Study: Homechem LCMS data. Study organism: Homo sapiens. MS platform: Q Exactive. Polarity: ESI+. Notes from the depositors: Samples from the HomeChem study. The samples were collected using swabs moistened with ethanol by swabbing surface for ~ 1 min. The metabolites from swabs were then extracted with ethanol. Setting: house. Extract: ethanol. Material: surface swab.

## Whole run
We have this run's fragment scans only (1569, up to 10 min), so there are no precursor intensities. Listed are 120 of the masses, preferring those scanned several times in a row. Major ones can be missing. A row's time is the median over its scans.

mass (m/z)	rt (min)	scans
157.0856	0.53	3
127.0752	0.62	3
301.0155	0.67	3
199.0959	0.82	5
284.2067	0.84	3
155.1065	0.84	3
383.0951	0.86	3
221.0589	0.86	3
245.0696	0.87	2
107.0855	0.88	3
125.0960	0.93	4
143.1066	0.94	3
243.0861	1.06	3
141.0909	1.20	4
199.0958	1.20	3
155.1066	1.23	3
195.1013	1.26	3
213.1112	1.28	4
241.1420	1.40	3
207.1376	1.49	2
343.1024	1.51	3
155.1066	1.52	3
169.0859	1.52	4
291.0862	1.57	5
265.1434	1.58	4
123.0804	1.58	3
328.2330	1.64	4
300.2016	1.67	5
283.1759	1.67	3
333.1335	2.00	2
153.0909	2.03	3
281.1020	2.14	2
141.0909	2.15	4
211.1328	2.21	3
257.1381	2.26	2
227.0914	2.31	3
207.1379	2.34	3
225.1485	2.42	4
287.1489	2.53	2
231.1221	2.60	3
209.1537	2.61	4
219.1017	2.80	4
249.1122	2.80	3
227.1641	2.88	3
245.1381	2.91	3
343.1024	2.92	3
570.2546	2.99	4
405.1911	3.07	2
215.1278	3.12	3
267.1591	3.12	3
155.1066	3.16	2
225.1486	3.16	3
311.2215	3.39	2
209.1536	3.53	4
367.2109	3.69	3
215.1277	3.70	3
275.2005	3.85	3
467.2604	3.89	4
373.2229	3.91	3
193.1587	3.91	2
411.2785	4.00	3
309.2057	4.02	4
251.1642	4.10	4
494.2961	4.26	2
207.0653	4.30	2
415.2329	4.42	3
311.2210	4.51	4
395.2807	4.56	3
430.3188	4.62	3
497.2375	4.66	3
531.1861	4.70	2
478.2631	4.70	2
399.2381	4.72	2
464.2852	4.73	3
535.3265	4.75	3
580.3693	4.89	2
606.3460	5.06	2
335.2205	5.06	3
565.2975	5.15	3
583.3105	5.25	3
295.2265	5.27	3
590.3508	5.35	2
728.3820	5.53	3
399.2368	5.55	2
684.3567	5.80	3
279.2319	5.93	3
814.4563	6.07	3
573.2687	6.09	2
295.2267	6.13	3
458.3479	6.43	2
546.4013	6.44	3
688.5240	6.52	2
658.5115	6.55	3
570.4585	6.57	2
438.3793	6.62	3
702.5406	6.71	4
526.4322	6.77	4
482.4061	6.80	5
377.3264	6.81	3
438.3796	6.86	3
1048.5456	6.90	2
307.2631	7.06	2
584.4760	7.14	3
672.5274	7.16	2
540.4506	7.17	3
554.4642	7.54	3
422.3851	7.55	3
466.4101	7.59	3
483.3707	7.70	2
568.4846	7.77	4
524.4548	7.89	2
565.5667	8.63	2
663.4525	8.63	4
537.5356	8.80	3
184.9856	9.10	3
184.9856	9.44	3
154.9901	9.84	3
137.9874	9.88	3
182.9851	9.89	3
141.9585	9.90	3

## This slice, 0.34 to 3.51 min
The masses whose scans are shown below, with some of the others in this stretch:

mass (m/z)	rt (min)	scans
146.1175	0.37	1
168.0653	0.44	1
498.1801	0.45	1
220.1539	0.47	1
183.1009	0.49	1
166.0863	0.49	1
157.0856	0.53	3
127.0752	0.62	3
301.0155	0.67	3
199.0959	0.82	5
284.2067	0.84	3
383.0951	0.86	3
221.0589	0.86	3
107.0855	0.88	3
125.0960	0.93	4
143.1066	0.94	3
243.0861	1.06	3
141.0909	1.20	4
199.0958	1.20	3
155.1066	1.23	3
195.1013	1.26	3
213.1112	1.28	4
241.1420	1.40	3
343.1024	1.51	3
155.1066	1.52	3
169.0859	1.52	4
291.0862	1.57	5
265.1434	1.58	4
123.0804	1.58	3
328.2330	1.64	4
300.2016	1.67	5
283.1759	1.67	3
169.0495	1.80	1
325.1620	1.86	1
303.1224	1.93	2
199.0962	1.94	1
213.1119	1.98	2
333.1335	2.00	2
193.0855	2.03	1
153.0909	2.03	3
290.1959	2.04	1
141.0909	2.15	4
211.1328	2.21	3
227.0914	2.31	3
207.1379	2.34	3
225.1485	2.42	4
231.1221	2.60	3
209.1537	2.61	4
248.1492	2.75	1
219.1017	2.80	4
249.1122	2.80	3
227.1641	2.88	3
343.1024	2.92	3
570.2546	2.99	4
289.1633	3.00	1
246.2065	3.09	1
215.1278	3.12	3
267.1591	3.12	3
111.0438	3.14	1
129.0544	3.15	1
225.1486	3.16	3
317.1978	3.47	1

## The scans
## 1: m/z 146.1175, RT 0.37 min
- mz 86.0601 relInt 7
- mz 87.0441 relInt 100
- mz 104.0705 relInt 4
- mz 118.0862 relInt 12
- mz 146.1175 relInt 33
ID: The ion is C7H16NO2+.
Peaks:
  86.0601 C4H8NO+ (C3H8O lost)
  87.0441 C4H7O2+ (C3H9N lost)
  118.0862 C5H12NO2+ (C2H4 lost)
  146.1175 precursor

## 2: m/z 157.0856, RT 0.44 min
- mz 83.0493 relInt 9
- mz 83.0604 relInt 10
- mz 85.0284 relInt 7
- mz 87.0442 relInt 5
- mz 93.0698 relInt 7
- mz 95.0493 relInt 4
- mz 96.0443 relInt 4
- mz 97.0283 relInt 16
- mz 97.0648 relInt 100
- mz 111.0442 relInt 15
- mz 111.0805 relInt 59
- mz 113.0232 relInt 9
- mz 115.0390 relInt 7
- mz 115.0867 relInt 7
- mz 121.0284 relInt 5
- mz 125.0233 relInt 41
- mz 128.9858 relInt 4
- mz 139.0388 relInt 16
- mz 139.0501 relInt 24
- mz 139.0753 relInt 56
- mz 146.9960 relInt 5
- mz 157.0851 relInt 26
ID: The ion is C8H13O3+.
Peaks:
  83.0493 C5H7O+ (C3H6O2 lost)
  85.0284 C4H5O2+ (C4H8O lost)
  87.0442 C4H7O2+ (C4H6O lost)
  93.0698 C7H9+ (CH2O2 + H2O lost)
  95.0493 C6H7O+ (C2H6O2 lost)
  97.0283 C5H5O2+ (C3H8O lost)
  97.0648 C6H9O+ (C2H4O2 lost)
  111.0442 C6H7O2+ (C2H6O lost)
  111.0805 C7H11O+ (CH2O2 lost)
  113.0232 C5H5O3+ (C3H8 lost)
  115.0390 C5H7O3+ (C3H6 lost)
  139.0753 C8H11O2+ (H2O lost)
  157.0851 precursor

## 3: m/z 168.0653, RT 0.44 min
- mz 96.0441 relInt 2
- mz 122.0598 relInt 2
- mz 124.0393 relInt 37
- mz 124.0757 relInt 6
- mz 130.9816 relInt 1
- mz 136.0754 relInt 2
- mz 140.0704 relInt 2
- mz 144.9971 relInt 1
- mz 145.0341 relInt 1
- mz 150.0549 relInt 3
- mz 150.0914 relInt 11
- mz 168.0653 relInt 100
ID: The ion is C8H10NO3+. Possibly formed in the source.
Peaks:
  96.0441 C5H6NO+ (C3H4O2 lost)
  122.0598 C7H8NO+ (CH2O2 lost)
  124.0393 C6H6NO2+ (C2H4O lost)
  124.0757 C7H10NO+ (CO2 lost)
  140.0704 C7H10NO2+ (CO lost)
  150.0549 C8H8NO2+ (H2O lost)
  168.0653 precursor

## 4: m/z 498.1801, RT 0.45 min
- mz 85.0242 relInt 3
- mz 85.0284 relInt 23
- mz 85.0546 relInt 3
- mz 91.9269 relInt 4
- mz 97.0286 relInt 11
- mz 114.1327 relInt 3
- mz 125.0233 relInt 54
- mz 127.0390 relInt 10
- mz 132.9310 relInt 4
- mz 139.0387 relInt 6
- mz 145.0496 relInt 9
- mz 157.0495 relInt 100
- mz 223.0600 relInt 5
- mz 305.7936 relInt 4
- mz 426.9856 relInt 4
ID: C19H32NO14+; most likely C19H28O14 as [M+NH4]+. No structure assigned.
Peaks:
  85.0284 C4H5O2+
  97.0286 C5H5O2+
  125.0233 C6H5O3+
  127.0390 C6H7O3+
  139.0387 C7H7O3+
  145.0496 C6H9O4+
  157.0495 C7H9O4+
  223.0600 C11H11O5+
Possible structures for C19H28O14 [M+NH4]+ (probability):
  COc1cc(OC2OC(COC3OC(CO)C(O)C(O)C3O)C(O)C(O)C2O)cc(O)c1O (in silico), p=0.09
  COc1c(O)cc(OC2OC(COC3OC(CO)C(O)C(O)C3O)C(O)C(O)C2O)cc1O (in silico), p=0.04
  other, p=0.87

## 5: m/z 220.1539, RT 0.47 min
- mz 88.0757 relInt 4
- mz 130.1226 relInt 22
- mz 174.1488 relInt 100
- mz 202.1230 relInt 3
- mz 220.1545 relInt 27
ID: C10H22NO4+; most likely C10H21NO4 as [M+H]+. No structure assigned.
Peaks:
  88.0757 C4H10NO+
  130.1226 C7H16NO+ (C3H6O3 lost)
  174.1488 C9H20NO2+ (CH2O2 lost)
  220.1545 precursor
Possible structures for C10H21NO4 [M+H]+ (probability):
  CC(C)CC(C(=O)O)N(CCO)CCO (in silico), p=0.14
  CCC(C)C(C(=O)O)N(CCO)CCO (in silico), p=0.05
  other, p=0.81

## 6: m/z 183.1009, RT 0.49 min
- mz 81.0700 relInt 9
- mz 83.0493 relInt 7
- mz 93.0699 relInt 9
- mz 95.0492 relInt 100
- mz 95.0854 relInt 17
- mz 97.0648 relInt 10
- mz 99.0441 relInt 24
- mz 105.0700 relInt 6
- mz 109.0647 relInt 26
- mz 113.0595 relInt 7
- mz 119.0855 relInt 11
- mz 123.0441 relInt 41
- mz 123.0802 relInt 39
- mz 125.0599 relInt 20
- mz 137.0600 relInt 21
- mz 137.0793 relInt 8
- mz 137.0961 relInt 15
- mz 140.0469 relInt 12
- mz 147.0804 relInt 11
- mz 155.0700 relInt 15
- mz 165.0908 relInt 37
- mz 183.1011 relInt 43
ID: The ion is C10H15O3+.
Peaks:
  81.0700 C6H9+
  83.0493 C5H7O+
  93.0699 C7H9+ (C3H6O3 lost)
  95.0492 C6H7O+ (C4H8O2 lost)
  95.0854 C7H11+ (C3H4O3 lost)
  97.0648 C6H9O+ (C4H6O2 lost)
  99.0441 C5H7O2+ (C5H8O lost)
  105.0700 C8H9+ (C2H6O3 lost)
  109.0647 C7H9O+ (C3H6O2 lost)
  113.0595 C6H9O2+ (C4H6O lost)
  119.0855 C9H11+ (CH2O2 + H2O lost)
  123.0441 C7H7O2+ (C3H8O lost)
  123.0802 C8H11O+ (C2H4O2 lost)
  125.0599 C7H9O2+ (C3H6O lost)
  137.0600 C8H9O2+ (C2H6O lost)
  137.0961 C9H13O+ (CH2O2 lost)
  140.0469 C7H8O3+•
  147.0804 C10H11O+ (2 H2O lost)
  155.0700 C8H11O3+ (C2H4 lost)
  165.0908 C10H13O2+ (H2O lost)
  183.1011 precursor

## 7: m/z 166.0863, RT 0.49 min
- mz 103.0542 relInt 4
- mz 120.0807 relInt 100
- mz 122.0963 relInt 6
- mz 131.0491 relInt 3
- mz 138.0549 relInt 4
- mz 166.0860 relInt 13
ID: [M+H]+ of Phenylalanine (C9H11NO2); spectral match. NC(Cc1ccccc1)C(=O)O.
Peaks:
  103.0542 C8H7+ (CH5NO2 lost)
  120.0807 C8H10N+ (CH2O2 lost)
  131.0491 C9H7O+ (H2O + NH3 lost)
  166.0860 precursor

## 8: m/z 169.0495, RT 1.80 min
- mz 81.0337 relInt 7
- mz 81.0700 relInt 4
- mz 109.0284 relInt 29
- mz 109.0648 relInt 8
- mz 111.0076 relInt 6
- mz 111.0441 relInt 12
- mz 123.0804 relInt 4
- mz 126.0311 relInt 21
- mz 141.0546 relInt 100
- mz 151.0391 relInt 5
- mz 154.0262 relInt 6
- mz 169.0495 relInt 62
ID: The ion is C8H9O4+.
Peaks:
  81.0337 C5H5O+ (C3H4O3 lost)
  109.0284 C6H5O2+ (C2H4O2 lost)
  111.0076 C5H3O3+ (C3H6O lost)
  111.0441 C6H7O2+ (C2H2O2 lost)
  126.0311 C6H6O3+•
  141.0546 C7H9O3+ (CO lost)
  151.0391 C8H7O3+ (H2O lost)
  169.0495 precursor

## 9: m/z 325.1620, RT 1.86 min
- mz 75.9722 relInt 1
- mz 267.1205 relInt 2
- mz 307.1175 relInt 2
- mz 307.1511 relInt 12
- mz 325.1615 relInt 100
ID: C15H26NaO6+; most likely C15H26O6 as [M+Na]+. No structure assigned.
Peaks:
  267.1205 C12H20NaO5+ (C3H6O lost)
  307.1511 C15H24NaO5+ (H2O lost)
  325.1615 precursor

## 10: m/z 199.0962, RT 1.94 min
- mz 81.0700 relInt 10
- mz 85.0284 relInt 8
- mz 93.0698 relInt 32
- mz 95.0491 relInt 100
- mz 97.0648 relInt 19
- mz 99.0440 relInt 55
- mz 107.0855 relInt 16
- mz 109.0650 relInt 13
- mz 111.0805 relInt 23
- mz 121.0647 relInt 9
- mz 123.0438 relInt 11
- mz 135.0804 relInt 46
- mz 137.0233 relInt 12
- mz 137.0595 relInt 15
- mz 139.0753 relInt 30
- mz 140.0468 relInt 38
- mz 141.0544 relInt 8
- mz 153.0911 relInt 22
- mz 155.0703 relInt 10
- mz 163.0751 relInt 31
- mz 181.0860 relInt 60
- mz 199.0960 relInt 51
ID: C10H15O4+; most likely C10H14O4 as [M+H]+. No structure assigned.
Peaks:
  81.0700 C6H9+
  85.0284 C4H5O2+
  93.0698 C7H9+
  95.0491 C6H7O+
  97.0648 C6H9O+
  99.0440 C5H7O2+
  107.0855 C8H11+ (C2H4O4 lost)
  109.0650 C7H9O+ (C3H6O3 lost)
  111.0805 C7H11O+ (C3H4O3 lost)
  121.0647 C8H9O+ (C2H6O3 lost)
  123.0438 C7H7O2+ (C3H8O2 lost)
  135.0804 C9H11O+ (CH2O2 + H2O lost)
  137.0233 C7H5O3+
  137.0595 C8H9O2+ (C2H6O2 lost)
  139.0753 C8H11O2+ (C2H4O2 lost)
  140.0468 C7H8O3+•
  141.0544 C7H9O3+ (C3H6O lost)
  153.0911 C9H13O2+ (CH2O2 lost)
  155.0703 C8H11O3+ (C2H4O lost)
  163.0751 C10H11O2+ (2 H2O lost)
  181.0860 C10H13O3+ (H2O lost)
  199.0960 precursor

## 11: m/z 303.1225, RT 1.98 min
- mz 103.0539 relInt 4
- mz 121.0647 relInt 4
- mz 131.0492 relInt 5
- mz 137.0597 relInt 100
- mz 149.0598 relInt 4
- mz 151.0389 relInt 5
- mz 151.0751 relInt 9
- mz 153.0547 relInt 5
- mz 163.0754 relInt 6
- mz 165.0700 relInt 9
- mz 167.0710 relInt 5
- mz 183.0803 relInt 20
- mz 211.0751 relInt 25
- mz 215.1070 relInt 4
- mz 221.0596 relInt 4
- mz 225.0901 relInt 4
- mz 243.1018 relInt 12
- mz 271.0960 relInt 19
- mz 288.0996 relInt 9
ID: The ion is C17H19O5+.
Peaks:
  103.0539 C8H7+
  121.0647 C8H9O+
  131.0492 C9H7O+
  137.0597 C8H9O2+
  151.0389 C8H7O3+
  151.0751 C9H11O2+
  153.0547 C8H9O3+
  163.0754 C10H11O2+
  165.0700 C13H9+
  167.0710 C9H11O3+
  183.0803 C13H11O+
  211.0751 C14H11O2+ (C3H8O3 lost)
  221.0596 C15H9O2+
  225.0901 C15H13O2+ (C2H6O3 lost)
  243.1018 C15H15O3+ (C2H4O2 lost)
  271.0960 C16H15O4+ (CH4O lost)

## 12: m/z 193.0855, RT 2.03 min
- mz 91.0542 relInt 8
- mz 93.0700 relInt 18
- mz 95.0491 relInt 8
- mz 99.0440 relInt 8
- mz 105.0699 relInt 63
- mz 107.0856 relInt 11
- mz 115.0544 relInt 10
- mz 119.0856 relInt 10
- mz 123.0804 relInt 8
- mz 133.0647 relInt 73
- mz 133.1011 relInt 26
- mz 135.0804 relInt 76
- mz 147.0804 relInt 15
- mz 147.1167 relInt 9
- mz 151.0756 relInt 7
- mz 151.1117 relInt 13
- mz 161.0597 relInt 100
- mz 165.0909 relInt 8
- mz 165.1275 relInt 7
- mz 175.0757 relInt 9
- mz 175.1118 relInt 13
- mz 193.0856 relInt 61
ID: The ion is C11H13O3+.
Peaks:
  91.0542 C7H7+
  93.0700 C7H9+
  95.0491 C6H7O+ (C5H6O2 lost)
  99.0440 C5H7O2+ (C6H6O lost)
  105.0699 C8H9+ (C3H4O3 lost)
  107.0856 C8H11+ (C3H2O3 lost)
  115.0544 C9H7+ (C2H6O3 lost)
  119.0856 C9H11+ (C2H2O3 lost)
  123.0804 C8H11O+ (C3H2O2 lost)
  133.0647 C9H9O+ (C2H4O2 lost)
  135.0804 C9H11O+ (C2H2O2 lost)
  147.0804 C10H11O+ (CH2O2 lost)
  151.0756 C9H11O2+ (C2H2O lost)
  161.0597 C10H9O2+ (CH4O lost)
  165.0909 C10H13O2+ (CO lost)
  175.0757 C11H11O2+ (H2O lost)
  193.0856 precursor

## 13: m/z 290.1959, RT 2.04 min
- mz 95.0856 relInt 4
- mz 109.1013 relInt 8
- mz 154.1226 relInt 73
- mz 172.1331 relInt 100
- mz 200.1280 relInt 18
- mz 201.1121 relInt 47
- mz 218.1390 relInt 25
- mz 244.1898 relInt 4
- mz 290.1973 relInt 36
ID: C14H28NO5+; most likely C14H27NO5 as [M+H]+. No structure assigned.
Peaks:
  109.1013 C8H13+
  154.1226 C9H16NO+
  172.1331 C9H18NO2+
  200.1280 C10H18NO3+ (C4H10O2 lost)
  201.1121 C10H17O4+ (C4H11NO lost)
  218.1390 C10H20NO4+ (C4H8O lost)
  244.1898 C13H26NO3+ (CH2O2 lost)
  290.1973 precursor

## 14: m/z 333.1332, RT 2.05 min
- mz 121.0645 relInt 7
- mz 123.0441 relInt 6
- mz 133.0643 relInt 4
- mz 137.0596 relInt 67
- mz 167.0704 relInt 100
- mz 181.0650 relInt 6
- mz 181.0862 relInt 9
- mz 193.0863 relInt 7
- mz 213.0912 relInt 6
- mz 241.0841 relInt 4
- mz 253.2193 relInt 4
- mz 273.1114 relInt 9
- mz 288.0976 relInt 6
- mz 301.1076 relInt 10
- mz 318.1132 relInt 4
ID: The ion is C18H21O6+.
Peaks:
  121.0645 C8H9O+
  123.0441 C7H7O2+
  133.0643 C9H9O+
  137.0596 C8H9O2+
  167.0704 C9H11O3+
  181.0650 C13H9O+
  181.0862 C10H13O3+
  193.0863 C11H13O3+
  213.0912 C14H13O2+
  273.1114 C16H17O4+ (C2H4O2 lost)
  301.1076 C17H17O5+ (CH4O lost)

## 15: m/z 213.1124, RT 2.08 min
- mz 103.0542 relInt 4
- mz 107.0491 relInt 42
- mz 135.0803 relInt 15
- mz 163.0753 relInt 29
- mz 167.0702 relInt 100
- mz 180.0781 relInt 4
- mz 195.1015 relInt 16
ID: The ion is C11H17O4+. Likely class: Phenols.
Peaks:
  107.0491 C7H7O+
  135.0803 C9H11O+ (C2H6O3 lost)
  163.0753 C10H11O2+
  167.0702 C9H11O3+ (C2H6O lost)
  195.1015 C11H15O3+ (H2O lost)

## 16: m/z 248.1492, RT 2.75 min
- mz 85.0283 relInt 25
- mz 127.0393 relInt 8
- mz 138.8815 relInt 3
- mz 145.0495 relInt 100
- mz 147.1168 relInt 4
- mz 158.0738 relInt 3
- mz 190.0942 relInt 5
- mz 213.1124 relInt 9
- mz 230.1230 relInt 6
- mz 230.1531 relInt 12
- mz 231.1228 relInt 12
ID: C11H22NO5+; most likely C11H18O5 as [M+NH4]+. No structure assigned.
Peaks:
  85.0283 C4H5O2+
  127.0393 C6H7O3+
  145.0495 C6H9O4+
  213.1124 C11H17O4+ (H2O + NH3 lost)
  231.1228 C11H19O5+ (NH3 lost)
Possible structures for C11H18O5 [M+NH4]+ (probability):
  3-(2-tert-butyl-6-oxo-1,3-dioxan-4-yl)propanoic acid, CC(C)(C)C1OC(=O)CC(CCC(=O)O)O1, p=0.15
  other, p=0.85

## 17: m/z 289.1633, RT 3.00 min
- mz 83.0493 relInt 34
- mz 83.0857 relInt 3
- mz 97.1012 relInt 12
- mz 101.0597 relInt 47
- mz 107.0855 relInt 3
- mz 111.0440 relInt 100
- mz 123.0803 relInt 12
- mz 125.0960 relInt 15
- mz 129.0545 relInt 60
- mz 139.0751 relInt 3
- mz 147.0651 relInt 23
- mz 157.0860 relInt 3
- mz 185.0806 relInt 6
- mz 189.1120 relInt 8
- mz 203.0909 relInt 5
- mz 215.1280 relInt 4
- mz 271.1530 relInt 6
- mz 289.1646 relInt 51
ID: Tentative composition C14H25O6+. A better scan would help confirm this.
Peaks:
  83.0493 C5H7O+
  97.1012 C7H13+
  101.0597 C5H9O2+
  111.0440 C6H7O2+
  123.0803 C8H11O+
  125.0960 C8H13O+
  129.0545 C6H9O3+
  147.0651 C6H11O4+
  185.0806 C9H13O4+
  189.1120 C9H17O4+
  203.0909 C9H15O5+ (C5H10O lost)
  215.1280 C11H19O4+ (C3H6O2 lost)
  271.1530 C14H23O5+ (H2O lost)
  289.1646 precursor

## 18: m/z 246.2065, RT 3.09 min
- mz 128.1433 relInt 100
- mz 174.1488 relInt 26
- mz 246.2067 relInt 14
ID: C13H28NO3+; most likely C13H27NO3 as [M+H]+. No structure assigned.
Peaks:
  128.1433 C8H18N+
  174.1488 C9H20NO2+ (C4H8O lost)
  246.2067 precursor

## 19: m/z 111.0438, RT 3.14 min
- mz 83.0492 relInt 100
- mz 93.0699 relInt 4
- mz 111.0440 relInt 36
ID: C6H7O2+; most likely C6H6O2 as [M+H]+. No structure assigned.
Peaks:
  83.0492 C5H7O+ (CO lost)
  111.0440 precursor
Possible structures for C6H6O2 [M+H]+ (probability):
  5-Methylfurfural, Cc1ccc(C=O)o1, p=0.15
  2-Furanacetaldehyde, O=CCc1ccco1, p=0.06
  Hydroquinone, Oc1ccc(O)cc1, p=0.05
  Resorcinol, Oc1cccc(O)c1, p=0.03
  4-methylfuran-2-carbaldehyde, Cc1coc(C=O)c1, p=0.03
  other, p=0.68

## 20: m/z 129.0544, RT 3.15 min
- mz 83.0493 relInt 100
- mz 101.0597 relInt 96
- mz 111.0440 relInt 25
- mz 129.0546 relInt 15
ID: C6H9O3+; most likely C6H8O3 as [M+H]+. No structure assigned.
Peaks:
  83.0493 C5H7O+ (CH2O2 lost)
  101.0597 C5H9O2+ (CO lost)
  111.0440 C6H7O2+ (H2O lost)
  129.0546 precursor

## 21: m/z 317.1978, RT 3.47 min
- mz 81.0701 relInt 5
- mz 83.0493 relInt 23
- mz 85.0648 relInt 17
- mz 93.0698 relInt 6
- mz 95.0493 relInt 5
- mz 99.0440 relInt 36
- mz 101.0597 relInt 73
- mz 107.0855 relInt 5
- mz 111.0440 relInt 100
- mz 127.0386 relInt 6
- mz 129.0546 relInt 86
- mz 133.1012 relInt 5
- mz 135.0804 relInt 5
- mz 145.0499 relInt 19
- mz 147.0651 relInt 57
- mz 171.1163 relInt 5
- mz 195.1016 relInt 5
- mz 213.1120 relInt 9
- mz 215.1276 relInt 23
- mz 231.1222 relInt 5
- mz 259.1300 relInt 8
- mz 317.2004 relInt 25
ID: Tentative composition C16H29O6+.
Peaks:
  81.0701 C6H9+
  83.0493 C5H7O+
  85.0648 C5H9O+
  93.0698 C7H9+
  95.0493 C6H7O+
  99.0440 C5H7O2+
  101.0597 C5H9O2+
  107.0855 C8H11+
  111.0440 C6H7O2+
  127.0386 C6H7O3+
  129.0546 C6H9O3+
  133.1012 C10H13+
  135.0804 C9H11O+
  145.0499 C6H9O4+
  147.0651 C6H11O4+
  171.1163 C13H15+
  213.1120 C11H17O4+
  215.1276 C11H19O4+
  231.1222 C11H19O5+ (C5H10O lost)

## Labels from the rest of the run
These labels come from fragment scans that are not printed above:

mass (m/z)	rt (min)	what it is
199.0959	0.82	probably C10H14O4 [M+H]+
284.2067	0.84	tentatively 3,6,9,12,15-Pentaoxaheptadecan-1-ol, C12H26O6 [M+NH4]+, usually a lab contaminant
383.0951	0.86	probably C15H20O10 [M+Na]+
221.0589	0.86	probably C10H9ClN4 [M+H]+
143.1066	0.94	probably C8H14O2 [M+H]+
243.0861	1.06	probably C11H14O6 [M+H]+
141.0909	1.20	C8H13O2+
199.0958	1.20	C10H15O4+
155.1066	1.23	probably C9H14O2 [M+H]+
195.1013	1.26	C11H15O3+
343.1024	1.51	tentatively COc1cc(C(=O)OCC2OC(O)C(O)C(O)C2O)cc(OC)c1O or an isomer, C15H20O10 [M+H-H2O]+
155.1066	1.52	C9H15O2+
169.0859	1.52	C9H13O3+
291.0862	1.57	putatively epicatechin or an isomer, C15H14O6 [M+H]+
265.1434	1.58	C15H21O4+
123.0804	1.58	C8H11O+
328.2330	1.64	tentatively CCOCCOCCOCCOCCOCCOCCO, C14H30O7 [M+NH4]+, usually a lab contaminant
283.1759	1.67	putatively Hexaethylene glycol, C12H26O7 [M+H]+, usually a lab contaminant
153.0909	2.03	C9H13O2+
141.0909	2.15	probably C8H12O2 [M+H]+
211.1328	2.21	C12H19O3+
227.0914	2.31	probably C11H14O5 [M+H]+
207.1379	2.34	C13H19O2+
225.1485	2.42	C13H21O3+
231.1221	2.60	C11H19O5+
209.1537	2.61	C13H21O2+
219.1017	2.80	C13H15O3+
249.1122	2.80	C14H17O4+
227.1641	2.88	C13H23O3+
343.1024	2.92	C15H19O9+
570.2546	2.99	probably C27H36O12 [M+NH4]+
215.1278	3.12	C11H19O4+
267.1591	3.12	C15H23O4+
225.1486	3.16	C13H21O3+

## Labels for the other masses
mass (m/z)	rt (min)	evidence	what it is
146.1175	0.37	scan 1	C7H16NO2+
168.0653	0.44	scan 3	C8H10NO3+
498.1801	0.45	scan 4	probably C19H28O14 [M+NH4]+
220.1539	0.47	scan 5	probably C10H21NO4 [M+H]+
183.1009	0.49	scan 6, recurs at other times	C10H15O3+ (perhaps background, or a peak's tail)
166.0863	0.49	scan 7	putatively Phenylalanine, C9H11NO2 [M+H]+
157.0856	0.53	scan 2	C8H13O3+
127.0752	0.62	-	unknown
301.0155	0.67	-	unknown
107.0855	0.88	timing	probably [M+H-2H2O]+ of the molecule that gives 143.1066 (C8H14O2)
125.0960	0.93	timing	probably [M+H-H2O]+ of the molecule that gives 143.1066 (C8H14O2)
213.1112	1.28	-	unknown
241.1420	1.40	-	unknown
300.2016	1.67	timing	probably [M+NH4]+ of the molecule that gives 283.1759 (putatively Hexaethylene glycol), usually a lab contaminant
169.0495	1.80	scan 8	C8H9O4+
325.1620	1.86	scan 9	probably C15H26O6 [M+Na]+
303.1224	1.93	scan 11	C17H19O5+
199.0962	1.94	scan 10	probably C10H14O4 [M+H]+
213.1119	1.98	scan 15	C11H17O4+
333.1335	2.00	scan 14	C18H21O6+
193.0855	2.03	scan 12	C11H13O3+
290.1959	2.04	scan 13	probably C14H27NO5 [M+H]+
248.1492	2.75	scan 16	probably C11H18O5 [M+NH4]+
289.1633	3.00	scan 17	tentatively C14H25O6+
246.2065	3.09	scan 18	probably C13H27NO3 [M+H]+
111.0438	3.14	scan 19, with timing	probably [M+H-H2O]+ of the molecule that gives 129.0544 (C6H8O3)
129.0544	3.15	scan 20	probably C6H8O3 [M+H]+
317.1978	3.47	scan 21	tentatively C16H29O6+

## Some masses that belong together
- At 0.94 min, 3 masses probably come from one molecule, C8H14O2: 143.1066 [M+H]+, 125.0960 [M+H-H2O]+ and 107.0855 [M+H-2H2O]+.
- At 1.67 min, 2 masses probably come from one molecule, putatively Hexaethylene glycol (C12H26O7), usually a lab contaminant: 283.1759 [M+H]+ and 300.2016 [M+NH4]+.
- At 3.15 min, 2 masses probably come from one molecule, C6H8O3: 129.0544 [M+H]+ and 111.0438 [M+H-H2O]+.